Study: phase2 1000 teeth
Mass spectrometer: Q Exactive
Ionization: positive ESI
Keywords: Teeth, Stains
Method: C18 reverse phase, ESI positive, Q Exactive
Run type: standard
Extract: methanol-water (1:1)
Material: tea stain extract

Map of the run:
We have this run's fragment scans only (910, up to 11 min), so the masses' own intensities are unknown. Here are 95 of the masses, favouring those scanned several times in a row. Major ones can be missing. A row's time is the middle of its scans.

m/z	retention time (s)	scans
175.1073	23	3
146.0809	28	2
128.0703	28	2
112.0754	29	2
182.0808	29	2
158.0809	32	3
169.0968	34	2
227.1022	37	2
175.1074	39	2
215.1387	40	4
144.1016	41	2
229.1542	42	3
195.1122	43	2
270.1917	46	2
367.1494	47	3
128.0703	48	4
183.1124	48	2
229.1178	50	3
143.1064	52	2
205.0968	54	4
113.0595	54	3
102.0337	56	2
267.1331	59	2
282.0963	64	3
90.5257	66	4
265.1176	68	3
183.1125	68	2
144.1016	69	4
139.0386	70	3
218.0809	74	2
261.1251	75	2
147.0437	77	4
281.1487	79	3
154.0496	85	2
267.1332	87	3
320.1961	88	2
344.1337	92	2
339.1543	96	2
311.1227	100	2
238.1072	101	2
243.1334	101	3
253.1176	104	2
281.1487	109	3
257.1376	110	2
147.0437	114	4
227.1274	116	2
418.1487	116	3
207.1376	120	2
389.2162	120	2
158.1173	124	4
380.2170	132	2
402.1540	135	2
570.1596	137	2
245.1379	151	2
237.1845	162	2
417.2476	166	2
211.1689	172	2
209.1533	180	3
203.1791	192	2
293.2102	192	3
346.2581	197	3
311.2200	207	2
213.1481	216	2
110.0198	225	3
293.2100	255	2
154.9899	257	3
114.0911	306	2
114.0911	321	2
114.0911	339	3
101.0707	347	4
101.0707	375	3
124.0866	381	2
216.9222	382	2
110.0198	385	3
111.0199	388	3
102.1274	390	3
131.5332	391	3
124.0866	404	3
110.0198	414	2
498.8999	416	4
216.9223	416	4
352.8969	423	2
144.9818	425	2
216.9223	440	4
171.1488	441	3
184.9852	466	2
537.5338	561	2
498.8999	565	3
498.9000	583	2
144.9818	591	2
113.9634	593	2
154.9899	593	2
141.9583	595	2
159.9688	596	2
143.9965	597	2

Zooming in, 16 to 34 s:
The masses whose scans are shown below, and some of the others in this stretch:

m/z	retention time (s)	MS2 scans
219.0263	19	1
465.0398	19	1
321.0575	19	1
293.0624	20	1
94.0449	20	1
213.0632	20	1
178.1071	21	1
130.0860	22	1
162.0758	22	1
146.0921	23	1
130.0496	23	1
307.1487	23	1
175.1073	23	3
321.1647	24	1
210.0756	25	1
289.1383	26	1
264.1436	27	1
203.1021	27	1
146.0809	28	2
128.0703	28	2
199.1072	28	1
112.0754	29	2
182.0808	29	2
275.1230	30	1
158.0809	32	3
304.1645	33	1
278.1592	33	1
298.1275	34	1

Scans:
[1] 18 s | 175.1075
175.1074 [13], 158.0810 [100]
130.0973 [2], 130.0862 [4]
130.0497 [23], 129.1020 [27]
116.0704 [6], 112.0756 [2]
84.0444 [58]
Likely Theanine, CCNC(=O)CCC(N)C(=O)O (C7H14N2O3, [M+H]+). Likely class: Carboxylic acids and derivatives.
Peak assignments:
m/z 175.1074 C7H15N2O3+ precursor
m/z 158.0810 C7H12NO3+ (loss of NH3)
m/z 130.0862 C6H12NO2+ (loss of CH3NO)
m/z 130.0497 C5H8NO3+ (loss of C2H7N)
m/z 129.1020 C6H13N2O+ (loss of CH2O2)
m/z 116.0704 C5H10NO2+ (loss of C2H5NO)
m/z 84.0444 C4H6NO+ (loss of C3H9NO2)
Ranked candidates for C7H14N2O3 [M+H]+:
88% Theanine, CCNC(=O)CCC(N)C(=O)O
12% other

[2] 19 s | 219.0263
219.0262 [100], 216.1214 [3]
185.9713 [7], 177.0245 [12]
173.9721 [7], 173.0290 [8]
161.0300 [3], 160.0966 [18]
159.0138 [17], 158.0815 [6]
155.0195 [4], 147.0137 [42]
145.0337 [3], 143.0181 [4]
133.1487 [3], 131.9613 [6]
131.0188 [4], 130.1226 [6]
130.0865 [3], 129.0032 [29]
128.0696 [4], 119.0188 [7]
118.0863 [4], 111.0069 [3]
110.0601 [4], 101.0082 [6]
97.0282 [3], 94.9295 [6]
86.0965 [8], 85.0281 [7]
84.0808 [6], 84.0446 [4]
By mass alone: 111.0069 C5H3O3+, 97.0282 C5H5O2+, 85.0281 C4H5O2+, 84.0446 C4H6NO+. No confident formula. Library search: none.

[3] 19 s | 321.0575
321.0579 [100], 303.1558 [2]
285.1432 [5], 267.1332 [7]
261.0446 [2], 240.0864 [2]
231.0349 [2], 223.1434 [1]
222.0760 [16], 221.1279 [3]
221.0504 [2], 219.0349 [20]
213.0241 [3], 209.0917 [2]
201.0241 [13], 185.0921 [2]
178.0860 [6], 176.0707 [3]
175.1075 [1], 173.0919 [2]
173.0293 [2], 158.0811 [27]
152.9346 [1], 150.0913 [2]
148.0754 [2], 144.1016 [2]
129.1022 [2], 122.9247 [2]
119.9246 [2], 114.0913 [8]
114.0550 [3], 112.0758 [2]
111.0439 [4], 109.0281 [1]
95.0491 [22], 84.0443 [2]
By mass alone: 173.0919 C7H13N2O3+, 158.0811 C7H12NO3+, 144.1016 C7H14NO2+, 129.1022 C6H13N2O+, 114.0913 C6H12NO+, 114.0550 C5H8NO2+, 112.0758 C6H10NO+, 111.0439 C6H7O2+, 109.0281 C6H5O2+, 95.0491 C6H7O+, 84.0443 C4H6NO+. No confident formula. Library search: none.

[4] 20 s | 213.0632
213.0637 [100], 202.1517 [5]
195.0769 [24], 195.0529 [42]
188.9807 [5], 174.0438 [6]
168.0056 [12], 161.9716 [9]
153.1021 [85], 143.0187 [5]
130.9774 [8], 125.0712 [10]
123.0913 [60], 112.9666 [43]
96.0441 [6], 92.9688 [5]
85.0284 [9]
Appears at about the same time as scan 1, and the two masses fit one molecule, C7H14N2O3, as [M+H]+ there and [M+K]+ here. The ion is then C7H14KN2O3+.
Peak assignments:
m/z 213.0637 C7H14KN2O3+ precursor
m/z 195.0529 C7H12KN2O2+ (loss of H2O)
m/z 168.0056 C5H7KNO3+ (loss of C2H7N)
m/z 125.0712 C6H9N2O+
m/z 123.0913 C7H11N2+
m/z 96.0441 C5H6NO+
m/z 85.0284 C4H5O2+ (loss of C3H9KN2O)

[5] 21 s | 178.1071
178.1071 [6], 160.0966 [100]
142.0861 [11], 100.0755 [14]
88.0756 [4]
Ion C7H16NO4+, likely [M+H]+ of C7H15NO4; structure open. Likely class: Organooxygen compounds.
Peak assignments:
m/z 178.1071 C7H16NO4+ precursor
m/z 160.0966 C7H14NO3+ (loss of H2O)
m/z 142.0861 C7H12NO2+ (loss of 2 H2O)
m/z 100.0755 C5H10NO+ (loss of C2H6O3)
m/z 88.0756 C4H10NO+ (loss of C3H6O3)
Ranked candidates for C7H15NO4 [M+H]+:
18% CCNC(C=O)C(O)C(O)CO (in silico)
82% other

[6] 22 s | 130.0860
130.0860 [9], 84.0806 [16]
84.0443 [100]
Ion C6H12NO2+, likely [M+H]+ of C6H11NO2; structure open. Likely class: Carboxylic acids and derivatives.
Peak assignments:
m/z 130.0860 C6H12NO2+ precursor
m/z 84.0806 C5H10N+ (loss of CH2O2)
m/z 84.0443 C4H6NO+ (loss of C2H6O)
Ranked candidates for C6H11NO2 [M+H]+:
32% Pipecolic acid, O=C(O)C1CCCCN1
68% other

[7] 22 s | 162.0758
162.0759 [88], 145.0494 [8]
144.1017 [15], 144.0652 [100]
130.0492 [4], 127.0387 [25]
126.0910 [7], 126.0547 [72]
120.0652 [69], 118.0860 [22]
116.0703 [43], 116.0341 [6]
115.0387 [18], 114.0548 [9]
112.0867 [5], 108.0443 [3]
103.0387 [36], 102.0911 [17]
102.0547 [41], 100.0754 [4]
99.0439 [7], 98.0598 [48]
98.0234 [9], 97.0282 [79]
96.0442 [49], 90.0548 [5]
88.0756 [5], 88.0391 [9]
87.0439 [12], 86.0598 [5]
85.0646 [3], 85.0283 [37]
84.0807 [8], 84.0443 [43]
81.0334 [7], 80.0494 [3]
Composition C6H12NO4+; not identified further.
Peak assignments:
m/z 162.0759 C6H12NO4+ precursor
m/z 145.0494 C6H9O4+ (loss of NH3)
m/z 144.0652 C6H10NO3+ (loss of H2O)
m/z 127.0387 C6H7O3+ (loss of H2O + NH3)
m/z 126.0547 C6H8NO2+ (loss of 2 H2O)
m/z 120.0652 C4H10NO3+ (loss of C2H2O)
m/z 118.0860 C5H12NO2+ (loss of CO2)
m/z 116.0703 C5H10NO2+ (loss of CH2O2)
m/z 116.0341 C4H6NO3+ (loss of C2H6O)
m/z 115.0387 C5H7O3+ (loss of CH5NO)
m/z 114.0548 C5H8NO2+ (loss of CH4O2)
m/z 103.0387 C4H7O3+ (loss of C2H5NO)
m/z 102.0547 C4H8NO2+ (loss of C2H4O2)
m/z 100.0754 C5H10NO+ (loss of CH2O3)
m/z 99.0439 C5H7O2+ (loss of CH5NO2)
m/z 98.0598 C5H8NO+ (loss of CH2O2 + H2O)
m/z 98.0234 C4H4NO2+
m/z 97.0282 C5H5O2+
m/z 96.0442 C5H6NO+
m/z 90.0548 C3H8NO2+ (loss of C3H4O2)
m/z 88.0756 C4H10NO+ (loss of C2H2O3)
m/z 88.0391 C3H6NO2+ (loss of C3H6O2)
m/z 87.0439 C4H7O2+ (loss of C2H5NO2)
m/z 86.0598 C4H8NO+ (loss of C2H4O3)
m/z 85.0283 C4H5O2+ (loss of C2H7NO2)
m/z 84.0807 C5H10N+ (loss of CH2O4)
m/z 84.0443 C4H6NO+ (loss of C2H6O3)
m/z 81.0334 C5H5O+
Ranked candidates for C6H11NO4 [M+H]+:
9% 4-amino-6,8-dioxabicyclo[3.2.1]octane-2,3-diol, NC1C2OCC(O2)C(O)C1O
7% 3-amino-6,8-dioxabicyclo[3.2.1]octane-2,4-diol, NC1C(O)C2COC(O2)C1O
5% 8-oxa-6-azabicyclo[3.2.1]octane-2,3,4-triol, OC1C2CNC(O2)C(O)C1O
5% 2-amino-6,8-dioxabicyclo[3.2.1]octane-3,4-diol, NC1C2COC(O2)C(O)C1O
74% other

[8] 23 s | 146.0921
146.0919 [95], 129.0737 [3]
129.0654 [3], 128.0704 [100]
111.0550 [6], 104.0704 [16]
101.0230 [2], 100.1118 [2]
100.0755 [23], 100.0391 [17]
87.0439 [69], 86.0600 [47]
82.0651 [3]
Ion C5H12N3O2+, likely [M+H]+ of C5H11N3O2; structure open. A better scan would help confirm this.
Peak assignments:
m/z 146.0919 C5H12N3O2+ precursor
m/z 111.0550 C5H7N2O+ (loss of H2O + NH3)
m/z 104.0704 C4H10NO2+ (loss of CH2N2)
m/z 100.0391 C4H6NO2+ (loss of CH6N2)
m/z 87.0439 C4H7O2+ (loss of CH5N3)
m/z 86.0600 C4H8NO+ (loss of CH4N2O)
Ranked candidates for C5H11N3O2 [M+H]+:
45% 4-guanidinobutanoic acid, NC(N)=NCCCC(=O)O
7% 4-(hydrazinylmethylideneamino)butanoic acid, NN=CNCCCC(=O)O
48% other

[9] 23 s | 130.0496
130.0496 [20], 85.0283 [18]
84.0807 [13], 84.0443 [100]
Composition C5H8NO3+; not identified further. Possibly formed in the source.
Peak assignments:
m/z 130.0496 C5H8NO3+ precursor
m/z 85.0283 C4H5O2+ (loss of CH3NO)
m/z 84.0443 C4H6NO+ (loss of CH2O2)

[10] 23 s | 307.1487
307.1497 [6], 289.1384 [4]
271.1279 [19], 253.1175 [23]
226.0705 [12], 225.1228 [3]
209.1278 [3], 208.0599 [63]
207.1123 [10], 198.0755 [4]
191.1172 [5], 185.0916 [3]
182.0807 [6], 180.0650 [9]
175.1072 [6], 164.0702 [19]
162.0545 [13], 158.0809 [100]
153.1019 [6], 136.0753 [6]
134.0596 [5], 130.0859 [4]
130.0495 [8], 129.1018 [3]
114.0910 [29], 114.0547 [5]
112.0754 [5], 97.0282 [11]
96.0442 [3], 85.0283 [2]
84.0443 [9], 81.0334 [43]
Best ion formula, uncertain: C12H23N2O7+. Likely class: Carboxylic acids and derivatives.
Peak assignments:
m/z 307.1497 C12H23N2O7+ precursor
m/z 271.1279 C12H19N2O5+ (loss of 2 H2O)
m/z 253.1175 C12H17N2O4+ (loss of 3 H2O)
m/z 226.0705 C10H12NO5+
m/z 208.0599 C10H10NO4+
m/z 207.1123 C11H15N2O2+
m/z 191.1172 C11H15N2O+
m/z 182.0807 C9H12NO3+
m/z 180.0650 C9H10NO3+
m/z 175.1072 C7H15N2O3+ (loss of C5H8O4)
m/z 164.0702 C9H10NO2+
m/z 162.0545 C9H8NO2+
m/z 158.0809 C7H12NO3+ (loss of C5H11NO4)
m/z 153.1019 C8H13N2O+ (loss of C4H10O6)
m/z 136.0753 C8H10NO+
m/z 134.0596 C8H8NO+
m/z 130.0495 C5H8NO3+ (loss of C7H15NO4)
m/z 114.0910 C6H12NO+ (loss of C6H11NO6)
m/z 114.0547 C5H8NO2+ (loss of C7H15NO5)
m/z 112.0754 C6H10NO+ (loss of C6H13NO6)
m/z 97.0282 C5H5O2+
m/z 84.0443 C4H6NO+
m/z 81.0334 C5H5O+

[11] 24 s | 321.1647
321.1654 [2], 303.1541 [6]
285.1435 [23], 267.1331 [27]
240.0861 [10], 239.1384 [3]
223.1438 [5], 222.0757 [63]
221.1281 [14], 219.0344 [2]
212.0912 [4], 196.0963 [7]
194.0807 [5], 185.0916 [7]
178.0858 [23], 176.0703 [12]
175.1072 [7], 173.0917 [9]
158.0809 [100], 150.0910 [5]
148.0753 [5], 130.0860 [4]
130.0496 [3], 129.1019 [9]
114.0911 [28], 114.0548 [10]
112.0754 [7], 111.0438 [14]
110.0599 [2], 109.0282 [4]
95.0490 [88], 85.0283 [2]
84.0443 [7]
Ion C13H25N2O7+, likely [M+H]+ of C13H24N2O7; structure open.
Peak assignments:
m/z 321.1654 C13H25N2O7+ precursor
m/z 303.1541 C13H23N2O6+ (loss of H2O)
m/z 285.1435 C13H21N2O5+ (loss of 2 H2O)
m/z 267.1331 C13H19N2O4+ (loss of 3 H2O)
m/z 240.0861 C11H14NO5+
m/z 223.1438 C12H19N2O2+
m/z 222.0757 C11H12NO4+
m/z 221.1281 C12H17N2O2+
m/z 196.0963 C10H14NO3+
m/z 194.0807 C10H12NO3+
m/z 185.0916 C8H13N2O3+ (loss of C5H12O4)
m/z 178.0858 C10H12NO2+
m/z 176.0703 C10H10NO2+
m/z 175.1072 C7H15N2O3+ (loss of C6H10O4)
m/z 173.0917 C7H13N2O3+ (loss of C6H12O4)
m/z 158.0809 C7H12NO3+ (loss of C6H13NO4)
m/z 150.0910 C9H12NO+
m/z 148.0753 C9H10NO+
m/z 129.1019 C6H13N2O+ (loss of C7H12O6)
m/z 114.0911 C6H12NO+
m/z 114.0548 C5H8NO2+
m/z 112.0754 C6H10NO+
m/z 111.0438 C6H7O2+
m/z 109.0282 C6H5O2+
m/z 95.0490 C6H7O+
m/z 84.0443 C4H6NO+

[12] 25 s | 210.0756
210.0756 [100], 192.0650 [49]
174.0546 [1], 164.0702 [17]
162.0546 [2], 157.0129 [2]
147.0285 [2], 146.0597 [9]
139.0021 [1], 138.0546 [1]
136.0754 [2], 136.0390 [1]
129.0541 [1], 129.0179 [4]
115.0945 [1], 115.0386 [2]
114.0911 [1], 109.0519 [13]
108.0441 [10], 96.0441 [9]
Composition C10H12NO4+; not identified further.
Peak assignments:
m/z 210.0756 C10H12NO4+ precursor
m/z 192.0650 C10H10NO3+ (loss of H2O)
m/z 164.0702 C9H10NO2+ (loss of CH2O2)
m/z 162.0546 C9H8NO2+ (loss of CH4O2)
m/z 146.0597 C9H8NO+ (loss of CH2O2 + H2O)
m/z 129.0179 C5H5O4+ (loss of C5H7N)
m/z 109.0519 C6H7NO+•
m/z 108.0441 C6H6NO+ (loss of C4H6O3)
m/z 96.0441 C5H6NO+ (loss of C5H6O3)

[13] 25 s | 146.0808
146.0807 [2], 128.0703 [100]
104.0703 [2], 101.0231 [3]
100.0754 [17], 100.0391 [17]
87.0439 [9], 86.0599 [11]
Ion C6H12NO3+, likely [M+H]+ of C6H11NO3; structure open.
Peak assignments:
m/z 146.0807 C6H12NO3+ precursor
m/z 128.0703 C6H10NO2+ (loss of H2O)
m/z 100.0754 C5H10NO+ (loss of CH2O2)
m/z 100.0391 C4H6NO2+ (loss of C2H6O)
m/z 87.0439 C4H7O2+ (loss of C2H5NO)
m/z 86.0599 C4H8NO+ (loss of C2H4O2)

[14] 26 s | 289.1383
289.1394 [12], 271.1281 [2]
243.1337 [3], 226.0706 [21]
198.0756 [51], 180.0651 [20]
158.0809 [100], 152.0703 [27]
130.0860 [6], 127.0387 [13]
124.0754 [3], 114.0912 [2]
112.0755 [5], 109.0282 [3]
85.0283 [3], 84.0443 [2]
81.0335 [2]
Losses from the precursor: C3H9NO2 to 198.0756. By mass alone: 158.0809 C7H12NO3+, 152.0703 C8H10NO2+, 130.0860 C6H12NO2+, 127.0387 C6H7O3+, 112.0755 C6H10NO+. No confident formula. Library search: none.

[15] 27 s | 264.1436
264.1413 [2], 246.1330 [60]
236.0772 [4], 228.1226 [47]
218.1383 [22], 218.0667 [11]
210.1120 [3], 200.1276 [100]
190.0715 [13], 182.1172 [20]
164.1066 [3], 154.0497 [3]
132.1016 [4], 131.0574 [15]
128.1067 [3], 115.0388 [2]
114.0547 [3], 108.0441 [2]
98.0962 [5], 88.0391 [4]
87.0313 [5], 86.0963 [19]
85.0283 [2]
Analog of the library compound (CC(C)CC(NC(C=O)C(O)C(O)C(O)CO)C(=O)O); mass difference -30.0106, -CH2O. That gives C11H21NO6 ([M+H]+). The link is tentative.
Peak assignments:
m/z 264.1413 C11H22NO6+ precursor
m/z 246.1330 C11H20NO5+ (loss of H2O)
m/z 228.1226 C11H18NO4+ (loss of 2 H2O)
m/z 218.1383 C10H20NO4+ (loss of CH2O2)
m/z 210.1120 C11H16NO3+ (loss of 3 H2O)
m/z 200.1276 C10H18NO3+ (loss of CH2O2 + H2O)
m/z 190.0715 C7H12NO5+ (loss of C4H10O)
m/z 182.1172 C10H16NO2+
m/z 164.1066 C10H14NO+
m/z 132.1016 C6H14NO2+ (loss of C5H8O4)
m/z 128.1067 C7H14NO+ (loss of C4H8O5)
m/z 114.0547 C5H8NO2+ (loss of C6H14O4)
m/z 98.0962 C6H12N+ (loss of C5H10O6)
m/z 88.0391 C3H6NO2+ (loss of C8H16O4)
m/z 86.0963 C5H12N+ (loss of C6H10O6)
m/z 85.0283 C4H5O2+ (loss of C7H17NO4)

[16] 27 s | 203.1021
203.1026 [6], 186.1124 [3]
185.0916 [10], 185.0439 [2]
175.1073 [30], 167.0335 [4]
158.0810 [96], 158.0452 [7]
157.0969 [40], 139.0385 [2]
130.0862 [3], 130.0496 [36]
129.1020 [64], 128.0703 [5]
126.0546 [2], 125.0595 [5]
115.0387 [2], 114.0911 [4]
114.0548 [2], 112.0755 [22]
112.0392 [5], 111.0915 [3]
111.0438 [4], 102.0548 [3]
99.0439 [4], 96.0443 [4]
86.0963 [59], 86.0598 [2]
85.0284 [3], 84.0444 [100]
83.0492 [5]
Composition C8H15N2O4+; not identified further. Likely class: Carboxylic acids and derivatives.
Peak assignments:
m/z 203.1026 C8H15N2O4+ precursor
m/z 185.0916 C8H13N2O3+ (loss of H2O)
m/z 175.1073 C7H15N2O3+ (loss of CO)
m/z 158.0810 C7H12NO3+ (loss of CH3NO)
m/z 158.0452 C6H8NO4+ (loss of C2H7N)
m/z 157.0969 C7H13N2O2+ (loss of CH2O2)
m/z 130.0496 C5H8NO3+ (loss of C3H7NO)
m/z 129.1020 C6H13N2O+ (loss of C2H2O3)
m/z 128.0703 C6H10NO2+ (loss of C2H5NO2)
m/z 125.0595 C7H9O2+ (loss of CH6N2O2)
m/z 114.0911 C6H12NO+ (loss of C2H3NO3)
m/z 112.0755 C6H10NO+ (loss of C2H5NO3)
m/z 112.0392 C5H6NO2+ (loss of C3H9NO2)
m/z 86.0963 C5H12N+ (loss of C3H3NO4)
m/z 84.0444 C4H6NO+ (loss of C4H9NO3)
m/z 83.0492 C5H7O+ (loss of C3H8N2O3)

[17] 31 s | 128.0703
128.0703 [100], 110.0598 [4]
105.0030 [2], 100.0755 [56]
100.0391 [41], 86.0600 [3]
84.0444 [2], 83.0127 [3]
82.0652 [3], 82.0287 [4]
Elutes with scan 13, and together they fit one molecule, C6H11NO3, as [M+H]+ there and [M+H-H2O]+ here. That would make the ion C6H10NO2+.
Peak assignments:
m/z 128.0703 C6H10NO2+ precursor
m/z 110.0598 C6H8NO+ (loss of H2O)
m/z 100.0755 C5H10NO+ (loss of CO)
m/z 100.0391 C4H6NO2+ (loss of C2H4)
m/z 86.0600 C4H8NO+ (loss of C2H2O)
m/z 83.0127 C4H3O2+ (loss of C2H7N)
m/z 82.0652 C5H8N+ (loss of CH2O2)
m/z 82.0287 C4H4NO+ (loss of C2H6O)

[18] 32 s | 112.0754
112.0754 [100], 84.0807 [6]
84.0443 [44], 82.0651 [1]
Composition C6H10NO+; not identified further.
Peak assignments:
m/z 112.0754 C6H10NO+ precursor
m/z 84.0807 C5H10N+ (loss of CO)
m/z 84.0443 C4H6NO+ (loss of C2H4)

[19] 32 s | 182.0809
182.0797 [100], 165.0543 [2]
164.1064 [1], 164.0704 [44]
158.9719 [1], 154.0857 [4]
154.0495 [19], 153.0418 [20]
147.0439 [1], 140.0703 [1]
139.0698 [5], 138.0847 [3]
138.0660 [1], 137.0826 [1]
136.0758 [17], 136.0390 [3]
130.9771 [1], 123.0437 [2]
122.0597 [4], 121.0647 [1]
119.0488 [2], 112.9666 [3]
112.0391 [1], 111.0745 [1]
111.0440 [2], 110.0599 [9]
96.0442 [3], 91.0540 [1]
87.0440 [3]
Tentatively 3-(ethylamino)-4-hydroxybenzoic acid, CCNc1cc(C(=O)O)ccc1O (C9H11NO3, [M+H]+).
Peak assignments:
m/z 182.0797 C9H12NO3+ precursor
m/z 165.0543 C9H9O3+ (loss of NH3)
m/z 164.0704 C9H10NO2+ (loss of H2O)
m/z 154.0857 C8H12NO2+ (loss of CO)
m/z 154.0495 C7H8NO3+ (loss of C2H4)
m/z 153.0418 C7H7NO3+•
m/z 136.0758 C8H10NO+ (loss of CH2O2)
m/z 136.0390 C7H6NO2+ (loss of C2H6O)
m/z 123.0437 C7H7O2+ (loss of C2H5NO)
m/z 122.0597 C7H8NO+ (loss of C2H4O2)
m/z 119.0488 C8H7O+ (loss of CH5NO2)
m/z 110.0599 C6H8NO+ (loss of C3H4O2)
m/z 96.0442 C5H6NO+ (loss of C4H6O2)
m/z 87.0440 C4H7O2+ (loss of C5H5NO)
Ranked candidates for C9H11NO3 [M+H]+:
55% 3-(ethylamino)-4-hydroxybenzoic acid, CCNc1cc(C(=O)O)ccc1O
45% other

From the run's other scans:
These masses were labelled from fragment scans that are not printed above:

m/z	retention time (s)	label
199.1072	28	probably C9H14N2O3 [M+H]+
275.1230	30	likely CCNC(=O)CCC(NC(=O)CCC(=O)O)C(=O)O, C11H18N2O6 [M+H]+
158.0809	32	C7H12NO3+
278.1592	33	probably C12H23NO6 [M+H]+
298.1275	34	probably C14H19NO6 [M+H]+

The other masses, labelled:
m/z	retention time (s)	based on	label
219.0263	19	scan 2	unknown
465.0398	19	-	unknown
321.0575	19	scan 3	unknown
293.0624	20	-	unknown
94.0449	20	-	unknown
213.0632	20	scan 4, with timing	probably [M+K]+ of the molecule that gives 175.1073 (likely Theanine)
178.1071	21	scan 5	probably C7H15NO4 [M+H]+
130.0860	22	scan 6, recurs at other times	probably C6H11NO2 [M+H]+ (perhaps background, or a peak's tail)
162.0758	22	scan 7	C6H12NO4+
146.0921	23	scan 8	probably C5H11N3O2 [M+H]+
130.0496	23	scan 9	C5H8NO3+
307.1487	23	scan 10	tentatively C12H23N2O7+
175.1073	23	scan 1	likely Theanine, C7H14N2O3 [M+H]+
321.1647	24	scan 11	probably C13H24N2O7 [M+H]+
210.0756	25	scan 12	C10H12NO4+
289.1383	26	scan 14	unknown
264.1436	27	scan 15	probably C11H21NO6 [M+H]+
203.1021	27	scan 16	C8H15N2O4+
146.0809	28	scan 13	probably C6H11NO3 [M+H]+
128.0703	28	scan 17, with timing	probably [M+H-H2O]+ of the molecule that gives 146.0809 (C6H11NO3)
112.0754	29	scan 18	C6H10NO+
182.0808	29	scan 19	tentatively 3-(ethylamino)-4-hydroxybenzoic acid, C9H11NO3 [M+H]+
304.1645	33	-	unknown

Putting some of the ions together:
- At 23 s, 2 masses probably come from one molecule, likely Theanine (C7H14N2O3): 175.1073 [M+H]+ and 213.0632 [M+K]+.
- At 28 s, 2 masses probably come from one molecule, C6H11NO3: 146.0809 [M+H]+ and 128.0703 [M+H-H2O]+.